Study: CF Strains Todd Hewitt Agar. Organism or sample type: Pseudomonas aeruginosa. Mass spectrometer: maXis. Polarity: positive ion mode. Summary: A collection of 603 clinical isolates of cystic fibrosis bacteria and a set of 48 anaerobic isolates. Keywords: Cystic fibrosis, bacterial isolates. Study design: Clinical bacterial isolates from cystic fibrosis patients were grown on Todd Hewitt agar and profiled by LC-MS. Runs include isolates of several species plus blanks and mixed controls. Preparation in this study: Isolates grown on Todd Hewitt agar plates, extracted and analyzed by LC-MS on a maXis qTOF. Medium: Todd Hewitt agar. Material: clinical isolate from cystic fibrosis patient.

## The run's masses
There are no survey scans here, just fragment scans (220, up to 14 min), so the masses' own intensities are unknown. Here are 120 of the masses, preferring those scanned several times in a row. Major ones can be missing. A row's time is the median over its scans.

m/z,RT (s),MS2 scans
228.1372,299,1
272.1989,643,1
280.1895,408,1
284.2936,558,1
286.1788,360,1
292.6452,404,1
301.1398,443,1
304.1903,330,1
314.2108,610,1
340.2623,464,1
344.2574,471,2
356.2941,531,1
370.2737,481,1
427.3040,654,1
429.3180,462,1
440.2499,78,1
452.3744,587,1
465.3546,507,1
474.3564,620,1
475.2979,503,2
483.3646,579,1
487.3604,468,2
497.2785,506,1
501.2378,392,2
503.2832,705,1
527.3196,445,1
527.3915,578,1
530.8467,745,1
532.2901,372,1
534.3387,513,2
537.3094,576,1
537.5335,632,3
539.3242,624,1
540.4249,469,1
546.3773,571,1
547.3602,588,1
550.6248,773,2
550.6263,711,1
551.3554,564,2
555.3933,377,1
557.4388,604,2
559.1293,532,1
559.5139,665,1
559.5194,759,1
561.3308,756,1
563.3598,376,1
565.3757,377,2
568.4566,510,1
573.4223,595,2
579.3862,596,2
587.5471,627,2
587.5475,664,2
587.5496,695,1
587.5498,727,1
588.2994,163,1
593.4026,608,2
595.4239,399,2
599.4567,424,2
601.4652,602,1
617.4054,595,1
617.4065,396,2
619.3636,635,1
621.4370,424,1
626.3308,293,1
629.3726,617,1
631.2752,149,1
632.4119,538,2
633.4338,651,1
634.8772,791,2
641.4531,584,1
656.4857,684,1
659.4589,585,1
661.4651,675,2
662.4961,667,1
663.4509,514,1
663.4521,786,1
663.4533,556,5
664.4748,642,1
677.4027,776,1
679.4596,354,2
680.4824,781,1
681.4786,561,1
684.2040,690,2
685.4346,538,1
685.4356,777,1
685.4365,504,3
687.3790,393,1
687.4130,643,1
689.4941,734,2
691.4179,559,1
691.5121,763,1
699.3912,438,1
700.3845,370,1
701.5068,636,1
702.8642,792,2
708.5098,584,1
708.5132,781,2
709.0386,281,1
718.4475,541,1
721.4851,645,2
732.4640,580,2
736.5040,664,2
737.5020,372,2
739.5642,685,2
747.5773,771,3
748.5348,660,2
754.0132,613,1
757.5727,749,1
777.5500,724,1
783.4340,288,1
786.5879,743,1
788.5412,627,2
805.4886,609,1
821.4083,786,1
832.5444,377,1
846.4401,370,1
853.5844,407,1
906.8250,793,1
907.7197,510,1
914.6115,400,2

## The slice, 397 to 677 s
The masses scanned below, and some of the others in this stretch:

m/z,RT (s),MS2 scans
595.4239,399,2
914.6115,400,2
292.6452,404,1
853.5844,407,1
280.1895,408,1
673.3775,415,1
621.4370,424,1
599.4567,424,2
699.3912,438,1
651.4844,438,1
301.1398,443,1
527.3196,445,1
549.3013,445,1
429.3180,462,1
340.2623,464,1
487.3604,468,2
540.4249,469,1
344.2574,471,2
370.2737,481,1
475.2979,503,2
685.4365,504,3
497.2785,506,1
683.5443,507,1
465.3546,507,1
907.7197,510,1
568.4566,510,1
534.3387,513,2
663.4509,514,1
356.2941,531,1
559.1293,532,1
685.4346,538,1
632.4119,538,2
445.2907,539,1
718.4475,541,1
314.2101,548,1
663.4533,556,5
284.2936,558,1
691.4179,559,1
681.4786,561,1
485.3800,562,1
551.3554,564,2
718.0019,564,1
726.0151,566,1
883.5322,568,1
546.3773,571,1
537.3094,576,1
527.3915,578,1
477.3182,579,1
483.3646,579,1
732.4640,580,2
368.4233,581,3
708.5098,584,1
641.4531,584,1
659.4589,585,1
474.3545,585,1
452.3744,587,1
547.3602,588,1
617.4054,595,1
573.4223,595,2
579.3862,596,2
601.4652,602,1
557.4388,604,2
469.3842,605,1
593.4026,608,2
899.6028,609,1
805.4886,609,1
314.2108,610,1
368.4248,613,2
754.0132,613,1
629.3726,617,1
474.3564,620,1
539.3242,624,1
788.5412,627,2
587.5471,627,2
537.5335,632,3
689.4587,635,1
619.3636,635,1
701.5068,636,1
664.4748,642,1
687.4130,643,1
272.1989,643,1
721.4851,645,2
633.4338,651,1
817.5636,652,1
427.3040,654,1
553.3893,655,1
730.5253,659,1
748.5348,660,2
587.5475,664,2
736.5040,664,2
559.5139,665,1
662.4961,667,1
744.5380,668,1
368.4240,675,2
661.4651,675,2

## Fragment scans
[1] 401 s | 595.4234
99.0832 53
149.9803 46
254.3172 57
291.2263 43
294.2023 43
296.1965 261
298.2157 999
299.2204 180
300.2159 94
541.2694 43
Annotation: Tentative composition C40H55N2O2+. A better scan would help confirm this.
Assigned peaks: 298.2157 = C20H28NO+

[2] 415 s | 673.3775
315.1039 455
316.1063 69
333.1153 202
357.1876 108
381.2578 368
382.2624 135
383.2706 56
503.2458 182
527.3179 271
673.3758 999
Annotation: [M+Na]+ of C32H58O13; a weak lead is Rha-Rha-C10-C10, CCCCCCCC(CC(=O)O)OC(=O)CC(CCCCCCC)OC1OC(C)C(O)C(O)C1OC1OC(C)C(O)C(O)C1O or something close to it. Class: Fatty Acyls.
Assigned peaks: 381.2578 = C20H38NaO5+; 527.3179 = C26H48NaO9+; 673.3758 = precursor

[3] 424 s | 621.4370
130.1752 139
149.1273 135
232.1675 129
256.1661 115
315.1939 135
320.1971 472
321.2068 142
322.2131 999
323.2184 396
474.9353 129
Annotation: Tentative composition C40H58N2NaO2+. Another ion of the same compound would help confirm this.
Assigned peaks: 149.1273 = C6H17N2O2+; 256.1661 = C15H23NNaO+

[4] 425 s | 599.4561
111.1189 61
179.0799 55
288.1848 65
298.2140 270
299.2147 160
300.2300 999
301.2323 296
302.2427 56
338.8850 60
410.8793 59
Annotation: Tentative composition C40H59N2O2+.
Assigned peaks: 179.0799 = C9H11N2O2+; 298.2140 = C20H28NO+; 300.2300 = C20H30NO+

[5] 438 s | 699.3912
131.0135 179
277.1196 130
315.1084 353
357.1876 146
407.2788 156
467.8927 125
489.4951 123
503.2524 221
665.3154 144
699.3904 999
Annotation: Composition C34H60NaO13+; not identified further. A better scan would help confirm this.

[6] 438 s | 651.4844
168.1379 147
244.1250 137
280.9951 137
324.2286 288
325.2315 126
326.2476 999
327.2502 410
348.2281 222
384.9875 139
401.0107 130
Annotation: Composition C44H63N2O2+; not identified further. A better scan would help confirm this.
Assigned peaks: 168.1379 = C10H18NO+; 324.2286 = C22H30NO+; 326.2476 = C22H32NO+; 348.2281 = C24H30NO+

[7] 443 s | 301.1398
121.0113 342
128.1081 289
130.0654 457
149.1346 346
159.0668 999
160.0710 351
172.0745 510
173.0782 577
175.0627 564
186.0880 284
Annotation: Composition C16H22NaO4+; not identified further. Another ion of the same compound would help confirm this.

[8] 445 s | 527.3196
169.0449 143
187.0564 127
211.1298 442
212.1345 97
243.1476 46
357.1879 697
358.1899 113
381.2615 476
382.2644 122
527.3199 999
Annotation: [M+Na]+ of C26H48O9; probably Rha-C10-C10, CCCCCCCC(CC(=O)O)OC(=O)CC(CCCCCCC)OC1OC(C)C(O)C(O)C1O or a near isomer. Class: Fatty Acyls.
Assigned peaks: 187.0564 = C6H12NaO5+; 211.1298 = C10H20NaO3+; 527.3199 = precursor

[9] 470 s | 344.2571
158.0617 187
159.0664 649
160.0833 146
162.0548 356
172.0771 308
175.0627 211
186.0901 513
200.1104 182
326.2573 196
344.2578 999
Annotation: Tentative composition C22H34NO2+.

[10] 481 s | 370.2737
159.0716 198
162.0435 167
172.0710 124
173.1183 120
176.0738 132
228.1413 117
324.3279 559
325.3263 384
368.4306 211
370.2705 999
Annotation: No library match. No formula scored well.

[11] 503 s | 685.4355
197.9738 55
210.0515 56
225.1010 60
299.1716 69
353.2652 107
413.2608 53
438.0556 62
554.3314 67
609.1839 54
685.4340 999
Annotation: Tentative composition C42H63NaO4P+. Another ion of the same compound would help confirm this.

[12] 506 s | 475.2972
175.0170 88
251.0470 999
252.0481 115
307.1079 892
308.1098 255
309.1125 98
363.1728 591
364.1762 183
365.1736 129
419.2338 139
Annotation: Tentatively bis(2,4-ditert-butylphenyl) hydrogen phosphate, CC(C)(C)c1ccc(OP(=O)(O)Oc2ccc(C(C)(C)C)cc2C(C)(C)C)c(C(C)(C)C)c1 (C28H43O4P, [M+H]+). Class: Organic phosphoric acids and derivatives.
Candidates for C28H43O4P [M+H]+, with the chance of each: bis(2,4-ditert-butylphenyl) hydrogen phosphate, CC(C)(C)c1ccc(OP(=O)(O)Oc2ccc(C(C)(C)C)cc2C(C)(C)C)c(C(C)(C)C)c1 0.67; other 0.33
Assigned peaks: 307.1079 = C16H20O4P+; 363.1728 = C20H28O4P+; 419.2338 = C24H36O4P+ loss of C4H8

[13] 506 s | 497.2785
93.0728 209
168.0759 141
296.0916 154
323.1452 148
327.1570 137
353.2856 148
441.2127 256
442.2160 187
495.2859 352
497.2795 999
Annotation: Comes out with scan 12, and the two masses fit one molecule, C28H43O4P, as [M+H]+ there and [M+Na]+ here. That would make the ion C28H43NaO4P+.

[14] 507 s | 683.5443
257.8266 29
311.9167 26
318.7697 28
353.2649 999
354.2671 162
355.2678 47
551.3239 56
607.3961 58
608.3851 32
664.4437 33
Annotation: Composition C38H76NaO8+; not identified further. A better scan would help confirm this.

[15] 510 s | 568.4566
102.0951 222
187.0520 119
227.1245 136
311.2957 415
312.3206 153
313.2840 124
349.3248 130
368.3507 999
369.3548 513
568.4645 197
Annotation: Tentative composition C33H62NO6+. A better scan would help confirm this.

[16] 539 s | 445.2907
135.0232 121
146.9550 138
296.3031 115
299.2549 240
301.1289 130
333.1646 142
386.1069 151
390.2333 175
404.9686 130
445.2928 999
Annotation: Tentative composition C25H42NaO5+. Another ion of the same compound would help confirm this.

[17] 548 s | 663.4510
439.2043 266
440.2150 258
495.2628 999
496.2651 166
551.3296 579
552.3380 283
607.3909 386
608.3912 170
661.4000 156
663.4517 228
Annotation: [M+H]+ of C42H63O4P; a weak lead is Tris(2,4-di-tert-butylphenyl)phosphate, CC(C)(C)c1ccc(OP(=O)(Oc2ccc(C(C)(C)C)cc2C(C)(C)C)Oc2ccc(C(C)(C)C)cc2C(C)(C)C)c(C(C)(C)C)c1 or something close to it.

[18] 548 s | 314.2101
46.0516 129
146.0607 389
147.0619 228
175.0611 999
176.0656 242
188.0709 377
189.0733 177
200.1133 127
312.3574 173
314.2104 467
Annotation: C20H28NO2+; most likely C20H27NO2 as [M+H]+. No structure assigned.

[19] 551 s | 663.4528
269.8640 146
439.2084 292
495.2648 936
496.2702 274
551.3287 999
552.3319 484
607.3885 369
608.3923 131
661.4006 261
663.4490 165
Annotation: [M+H]+ of C42H63O4P; a weak lead is Tris(2,4-di-tert-butylphenyl)phosphate, CC(C)(C)c1ccc(OP(=O)(Oc2ccc(C(C)(C)C)cc2C(C)(C)C)Oc2ccc(C(C)(C)C)cc2C(C)(C)C)c(C(C)(C)C)c1 or something close to it. Class: Organic phosphoric acids and derivatives.
Candidates for C42H63O4P [M+H]+, with the chance of each: Tris(2,4-di-tert-butylphenyl)phosphate, CC(C)(C)c1ccc(OP(=O)(Oc2ccc(C(C)(C)C)cc2C(C)(C)C)Oc2ccc(C(C)(C)C)cc2C(C)(C)C)c(C(C)(C)C)c1 0.43; tris(2,6-ditert-butylphenyl) phosphate, CC(C)(C)c1cccc(C(C)(C)C)c1OP(=O)(Oc1c(C(C)(C)C)cccc1C(C)(C)C)Oc1c(C(C)(C)C)cccc1C(C)(C)C 0.05; tris(2,5-ditert-butylphenyl) phosphate, CC(C)(C)c1ccc(C(C)(C)C)c(OP(=O)(Oc2cc(C(C)(C)C)ccc2C(C)(C)C)Oc2cc(C(C)(C)C)ccc2C(C)(C)C)c1 0.04; other 0.48
Assigned peaks: 495.2648 = C30H40O4P+; 551.3287 = C34H48O4P+; 607.3885 = C38H56O4P+ loss of C4H8; 663.4490 = precursor

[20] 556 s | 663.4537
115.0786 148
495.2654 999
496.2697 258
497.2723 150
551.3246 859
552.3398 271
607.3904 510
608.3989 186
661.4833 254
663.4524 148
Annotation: Tentatively Tris(2,4-di-tert-butylphenyl)phosphate, CC(C)(C)c1ccc(OP(=O)(Oc2ccc(C(C)(C)C)cc2C(C)(C)C)Oc2ccc(C(C)(C)C)cc2C(C)(C)C)c(C(C)(C)C)c1 (C42H63O4P, [M+H]+). Class: Organic phosphoric acids and derivatives.
Candidates for C42H63O4P [M+H]+, with the chance of each: Tris(2,4-di-tert-butylphenyl)phosphate, CC(C)(C)c1ccc(OP(=O)(Oc2ccc(C(C)(C)C)cc2C(C)(C)C)Oc2ccc(C(C)(C)C)cc2C(C)(C)C)c(C(C)(C)C)c1 0.52; tris(2,6-ditert-butylphenyl) phosphate, CC(C)(C)c1cccc(C(C)(C)C)c1OP(=O)(Oc1c(C(C)(C)C)cccc1C(C)(C)C)Oc1c(C(C)(C)C)cccc1C(C)(C)C 0.06; tris(2,5-ditert-butylphenyl) phosphate, CC(C)(C)c1ccc(C(C)(C)C)c(OP(=O)(Oc2cc(C(C)(C)C)ccc2C(C)(C)C)Oc2cc(C(C)(C)C)ccc2C(C)(C)C)c1 0.04; other 0.38
Assigned peaks: 495.2654 = C30H40O4P+; 551.3246 = C34H48O4P+; 607.3904 = C38H56O4P+ loss of C4H8; 663.4524 = precursor

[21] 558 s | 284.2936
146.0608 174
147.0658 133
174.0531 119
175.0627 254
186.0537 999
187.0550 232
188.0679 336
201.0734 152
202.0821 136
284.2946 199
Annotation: Tentative composition C18H38NO+. A better scan would help confirm this. Much of the strong signal is not assigned to this ion.

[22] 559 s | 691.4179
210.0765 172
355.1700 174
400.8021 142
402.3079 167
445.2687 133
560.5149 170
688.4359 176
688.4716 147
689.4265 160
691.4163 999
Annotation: Composition C40H60NaO8+; not identified further. Another ion of the same compound would help confirm this. Much of the strong signal is not assigned to this ion.

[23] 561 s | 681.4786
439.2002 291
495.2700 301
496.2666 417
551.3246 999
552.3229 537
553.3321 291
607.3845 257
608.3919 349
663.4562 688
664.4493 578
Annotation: Tentative composition C42H67NO4P+. What was isolated is the M+1 isotope of that ion.

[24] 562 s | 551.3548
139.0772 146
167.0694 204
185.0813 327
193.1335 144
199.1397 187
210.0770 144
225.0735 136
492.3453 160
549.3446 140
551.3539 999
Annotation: Tentative composition C29H52NaO8+. A better scan would help confirm this.

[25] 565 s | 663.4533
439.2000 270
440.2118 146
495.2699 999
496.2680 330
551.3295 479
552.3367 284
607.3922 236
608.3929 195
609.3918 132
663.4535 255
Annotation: Composition C42H64O4P+; not identified further. Class: Organic phosphoric acids and derivatives.
Assigned peaks: 439.2000 = C26H32O4P+; 551.3295 = C34H48O4P+; 607.3922 = C38H56O4P+ loss of C4H8; 663.4535 = precursor

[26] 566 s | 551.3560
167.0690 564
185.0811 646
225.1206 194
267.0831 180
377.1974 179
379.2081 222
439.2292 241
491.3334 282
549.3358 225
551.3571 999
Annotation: C29H52NaO8+; most likely C29H52O8 as [M+Na]+. No structure assigned. A better scan would help confirm this.
Assigned peaks: 167.0690 = C9H11O3+; 185.0811 = C9H13O4+; 379.2081 = C19H32NaO6+; 439.2292 = C21H36NaO8+; 491.3334 = C27H48NaO6+ loss of C2H4O2; 551.3571 = precursor

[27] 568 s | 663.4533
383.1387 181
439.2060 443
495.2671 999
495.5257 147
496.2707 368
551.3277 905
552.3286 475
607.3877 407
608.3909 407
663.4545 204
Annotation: [M+H]+ of C42H63O4P; a weak lead is Tris(2,4-di-tert-butylphenyl)phosphate, CC(C)(C)c1ccc(OP(=O)(Oc2ccc(C(C)(C)C)cc2C(C)(C)C)Oc2ccc(C(C)(C)C)cc2C(C)(C)C)c(C(C)(C)C)c1 or something close to it. Class: Organic phosphoric acids and derivatives.
Candidates for C42H63O4P [M+H]+, with the chance of each: Tris(2,4-di-tert-butylphenyl)phosphate, CC(C)(C)c1ccc(OP(=O)(Oc2ccc(C(C)(C)C)cc2C(C)(C)C)Oc2ccc(C(C)(C)C)cc2C(C)(C)C)c(C(C)(C)C)c1 0.50; tris(2,6-ditert-butylphenyl) phosphate, CC(C)(C)c1cccc(C(C)(C)C)c1OP(=O)(Oc1c(C(C)(C)C)cccc1C(C)(C)C)Oc1c(C(C)(C)C)cccc1C(C)(C)C 0.06; tris(2,5-ditert-butylphenyl) phosphate, CC(C)(C)c1ccc(C(C)(C)C)c(OP(=O)(Oc2cc(C(C)(C)C)ccc2C(C)(C)C)Oc2cc(C(C)(C)C)ccc2C(C)(C)C)c1 0.03; other 0.41
Assigned peaks: 383.1387 = C22H24O4P+; 495.2671 = C30H40O4P+; 551.3277 = C34H48O4P+; 607.3877 = C38H56O4P+ loss of C4H8; 663.4545 = precursor

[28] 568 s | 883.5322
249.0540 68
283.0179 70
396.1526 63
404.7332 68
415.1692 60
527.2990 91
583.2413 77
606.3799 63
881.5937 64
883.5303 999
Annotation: Tentatively the lipid PI 36:3 (C45H81O13P, [M+Na]+).
Assigned peaks: 249.0540 = C16H9O3+; 283.0179 = C6H13NaO9P+; 883.5303 = precursor

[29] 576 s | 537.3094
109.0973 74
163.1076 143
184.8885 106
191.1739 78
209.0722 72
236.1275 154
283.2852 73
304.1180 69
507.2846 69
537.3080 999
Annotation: Tentative composition C31H47NaO4P+. Another ion of the same compound would help confirm this.

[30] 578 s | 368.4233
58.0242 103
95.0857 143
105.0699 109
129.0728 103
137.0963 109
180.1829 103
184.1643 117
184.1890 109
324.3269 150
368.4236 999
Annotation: Tentative composition C25H54N+. A better scan would help confirm this.

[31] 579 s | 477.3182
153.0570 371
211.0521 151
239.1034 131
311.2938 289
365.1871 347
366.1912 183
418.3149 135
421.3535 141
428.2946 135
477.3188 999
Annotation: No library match. No formula scored well.

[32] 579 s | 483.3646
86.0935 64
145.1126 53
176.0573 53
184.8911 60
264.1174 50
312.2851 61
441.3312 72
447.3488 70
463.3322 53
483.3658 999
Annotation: Tentative composition C26H52NaO6+. Another ion of the same compound would help confirm this.

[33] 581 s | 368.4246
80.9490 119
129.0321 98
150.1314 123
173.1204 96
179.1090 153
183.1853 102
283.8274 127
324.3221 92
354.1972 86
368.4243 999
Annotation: Tentative composition C25H54N+. A better scan would help confirm this.

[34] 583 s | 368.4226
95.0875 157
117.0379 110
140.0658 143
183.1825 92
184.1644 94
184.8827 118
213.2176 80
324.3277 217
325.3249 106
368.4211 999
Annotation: Tentative composition C25H54N+. A better scan would help confirm this.

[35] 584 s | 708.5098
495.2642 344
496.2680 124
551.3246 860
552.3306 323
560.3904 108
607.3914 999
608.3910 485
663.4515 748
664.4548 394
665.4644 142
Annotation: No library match. Candidate ion formulas, none certain: C37H76NO7P2+, score 0.16. Neutral losses: C2H7N to 663.4515.

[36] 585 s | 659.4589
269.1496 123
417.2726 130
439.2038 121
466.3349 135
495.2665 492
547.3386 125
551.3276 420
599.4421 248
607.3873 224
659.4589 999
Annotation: Tentative composition C36H64N2NaO7+. A better scan would help confirm this.

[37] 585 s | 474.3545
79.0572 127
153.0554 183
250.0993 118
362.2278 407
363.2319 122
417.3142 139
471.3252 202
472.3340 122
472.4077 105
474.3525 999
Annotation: Tentative composition C29H48NO4+. A better scan would help confirm this.

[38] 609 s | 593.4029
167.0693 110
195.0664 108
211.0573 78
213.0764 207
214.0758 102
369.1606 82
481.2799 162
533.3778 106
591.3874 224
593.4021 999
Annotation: C32H58NaO8+; most likely C32H58O8 as [M+Na]+. No structure assigned. A better scan would help confirm this.
Candidates for C32H58O8 [M+Na]+, with the chance of each: tris(2-ethylhexyl) 2-acetyloxypropane-1,2,3-tricarboxylate, CCCCC(CC)COC(=O)CC(CC(=O)OCC(CC)CCCC)(OC(C)=O)C(=O)OCC(CC)CCCC 0.24; other 0.76
Assigned peaks: 167.0693 = C9H11O3+; 211.0573 = C8H12NaO5+; 213.0764 = C10H13O5+; 533.3778 = C30H54NaO6+ loss of C2H4O2; 593.4021 = precursor

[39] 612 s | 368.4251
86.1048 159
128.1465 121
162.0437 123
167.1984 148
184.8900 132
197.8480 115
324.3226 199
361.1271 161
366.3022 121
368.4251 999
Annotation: Tentative composition C25H54N+. A better scan would help confirm this. Much of the strong signal is not assigned to this ion.

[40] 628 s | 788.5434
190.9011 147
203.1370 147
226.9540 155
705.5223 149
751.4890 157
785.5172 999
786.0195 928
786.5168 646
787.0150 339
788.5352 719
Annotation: Tentative composition C42H79NO10P+.

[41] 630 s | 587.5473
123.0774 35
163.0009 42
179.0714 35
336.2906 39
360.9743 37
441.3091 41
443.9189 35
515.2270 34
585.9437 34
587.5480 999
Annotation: Tentative composition C36H72N2NaO2+. Another ion of the same compound would help confirm this.

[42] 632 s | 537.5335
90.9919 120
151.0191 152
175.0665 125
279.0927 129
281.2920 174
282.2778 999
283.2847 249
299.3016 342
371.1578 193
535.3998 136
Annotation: Tentative composition C34H69N2O2+.

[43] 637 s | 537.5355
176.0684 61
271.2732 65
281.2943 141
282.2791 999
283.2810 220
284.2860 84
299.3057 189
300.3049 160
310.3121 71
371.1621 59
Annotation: C34H69N2O2+; most likely C34H68N2O2 as [M+H]+. No structure assigned. Class: Fatty Acyls.
Candidates for C34H68N2O2 [M+H]+, with the chance of each: N-[2-(hexadecanoylamino)ethyl]hexadecanamide, CCCCCCCCCCCCCCCC(=O)NCCNC(=O)CCCCCCCCCCCCCCC 0.38; 2-hexyl-N-[2-(2-hexyldecanoylamino)ethyl]decanamide, CCCCCCCCC(CCCCCC)C(=O)NCCNC(=O)C(CCCCCC)CCCCCCCC 0.04; other 0.58
Assigned peaks: 271.2732 = C16H35N2O+; 281.2943 = C18H37N2+; 282.2791 = C18H36NO+; 299.3057 = C18H39N2O+; 310.3121 = C20H40NO+

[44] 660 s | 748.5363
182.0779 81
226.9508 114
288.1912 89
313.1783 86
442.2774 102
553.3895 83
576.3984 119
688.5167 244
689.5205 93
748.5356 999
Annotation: Tentative composition C41H75NNaO9+. Another ion of the same compound would help confirm this.
Assigned peaks: 182.0779 = C7H13NNaO3+; 288.1912 = C16H27NNaO2+; 688.5167 = C41H70NO7+; 748.5356 = precursor

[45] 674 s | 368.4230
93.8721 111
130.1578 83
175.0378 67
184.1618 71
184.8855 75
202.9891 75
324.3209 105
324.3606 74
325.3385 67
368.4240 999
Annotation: Tentative composition C25H54N+. A better scan would help confirm this.

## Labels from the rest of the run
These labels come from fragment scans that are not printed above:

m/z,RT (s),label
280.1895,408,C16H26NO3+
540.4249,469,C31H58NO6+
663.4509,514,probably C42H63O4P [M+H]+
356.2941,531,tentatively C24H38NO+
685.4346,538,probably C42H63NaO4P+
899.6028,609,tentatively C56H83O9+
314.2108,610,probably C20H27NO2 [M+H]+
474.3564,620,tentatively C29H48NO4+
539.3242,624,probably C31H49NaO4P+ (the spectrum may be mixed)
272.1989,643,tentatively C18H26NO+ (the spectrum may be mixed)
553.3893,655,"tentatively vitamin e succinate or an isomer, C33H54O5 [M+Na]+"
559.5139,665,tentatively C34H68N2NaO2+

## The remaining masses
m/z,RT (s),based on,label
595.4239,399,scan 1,tentatively C40H55N2O2+
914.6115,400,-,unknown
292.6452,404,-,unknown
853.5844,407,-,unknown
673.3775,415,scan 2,"tentatively Rha-Rha-C10-C10 or an isomer, C32H58O13 [M+Na]+"
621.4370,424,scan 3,tentatively C40H58N2NaO2+
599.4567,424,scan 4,tentatively C40H59N2O2+
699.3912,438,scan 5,probably C34H60NaO13+
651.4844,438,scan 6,probably C44H63N2O2+
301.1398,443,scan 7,probably C16H22NaO4+
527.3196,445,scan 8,"likely Rha-C10-C10 or an isomer, C26H48O9 [M+Na]+"
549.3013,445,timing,probably [M+2Na-H]+ of the molecule that gives 527.3196 (likely Rha-C10-C10 or an isomer)
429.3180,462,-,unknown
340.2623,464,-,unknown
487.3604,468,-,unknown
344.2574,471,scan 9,tentatively C22H34NO2+
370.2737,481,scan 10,unknown
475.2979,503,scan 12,"tentatively bis(2,4-ditert-butylphenyl) hydrogen phosphate, C28H43O4P [M+H]+, usually a lab contaminant"
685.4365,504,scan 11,tentatively C42H63NaO4P+
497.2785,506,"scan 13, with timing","probably [M+Na]+ of the molecule that gives 475.2979 (C28H43O4P), usually a lab contaminant"
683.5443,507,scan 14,probably C38H76NaO8+
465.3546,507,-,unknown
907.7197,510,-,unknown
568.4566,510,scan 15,tentatively C33H62NO6+
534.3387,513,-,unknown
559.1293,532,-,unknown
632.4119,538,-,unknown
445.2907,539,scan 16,tentatively C25H42NaO5+
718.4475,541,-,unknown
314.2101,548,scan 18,probably C20H27NO2 [M+H]+
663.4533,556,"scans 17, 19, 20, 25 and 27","tentatively Tris(2,4-di-tert-butylphenyl)phosphate or an isomer, C42H63O4P [M+H]+, usually a lab contaminant"
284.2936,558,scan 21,tentatively C18H38NO+ (the spectrum may be mixed)
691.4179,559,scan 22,probably C40H60NaO8+ (the spectrum may be mixed)
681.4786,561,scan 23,perhaps an isotope peak of C42H67NO4P+
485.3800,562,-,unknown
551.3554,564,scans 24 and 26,probably C29H52O8 [M+Na]+
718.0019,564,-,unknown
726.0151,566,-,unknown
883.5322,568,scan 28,"tentatively PI 36:3, C45H81O13P [M+Na]+"
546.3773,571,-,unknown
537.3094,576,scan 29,tentatively C31H47NaO4P+
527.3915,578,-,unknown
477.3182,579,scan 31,unknown
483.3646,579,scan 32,tentatively C26H52NaO6+
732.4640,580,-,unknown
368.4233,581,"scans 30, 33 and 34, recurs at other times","tentatively C25H54N+ (perhaps background, or a peak's tail)"
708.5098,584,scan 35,unknown
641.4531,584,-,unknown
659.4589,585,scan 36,tentatively C36H64N2NaO7+
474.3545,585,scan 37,tentatively C29H48NO4+
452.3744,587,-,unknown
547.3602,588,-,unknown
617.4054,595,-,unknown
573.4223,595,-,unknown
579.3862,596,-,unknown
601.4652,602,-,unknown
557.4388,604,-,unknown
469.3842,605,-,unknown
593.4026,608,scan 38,probably C32H58O8 [M+Na]+
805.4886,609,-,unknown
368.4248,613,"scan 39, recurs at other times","tentatively C25H54N+ (the spectrum may be mixed) (perhaps background, or a peak's tail)"
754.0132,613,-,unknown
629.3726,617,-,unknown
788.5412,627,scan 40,tentatively C42H79NO10P+
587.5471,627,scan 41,tentatively C36H72N2NaO2+
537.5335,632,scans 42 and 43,probably C34H68N2O2 [M+H]+
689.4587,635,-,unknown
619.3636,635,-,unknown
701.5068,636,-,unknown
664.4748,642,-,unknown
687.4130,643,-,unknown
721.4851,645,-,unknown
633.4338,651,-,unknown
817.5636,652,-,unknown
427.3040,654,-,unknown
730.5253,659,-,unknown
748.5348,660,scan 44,tentatively C41H75NNaO9+
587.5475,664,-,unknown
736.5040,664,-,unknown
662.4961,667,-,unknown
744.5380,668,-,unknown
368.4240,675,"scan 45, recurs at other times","tentatively C25H54N+ (perhaps background, or a peak's tail)"
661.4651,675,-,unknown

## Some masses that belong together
- At 445 s, 2 masses probably come from one molecule, likely Rha-C10-C10 or an isomer (C26H48O9): 527.3196 [M+Na]+ and 549.3013 [M+2Na-H]+.
- At 503 s, 2 masses probably come from one molecule, tentatively bis(2,4-ditert-butylphenyl) hydrogen phosphate (C28H43O4P), usually a lab contaminant: 475.2979 [M+H]+ and 497.2785 [M+Na]+.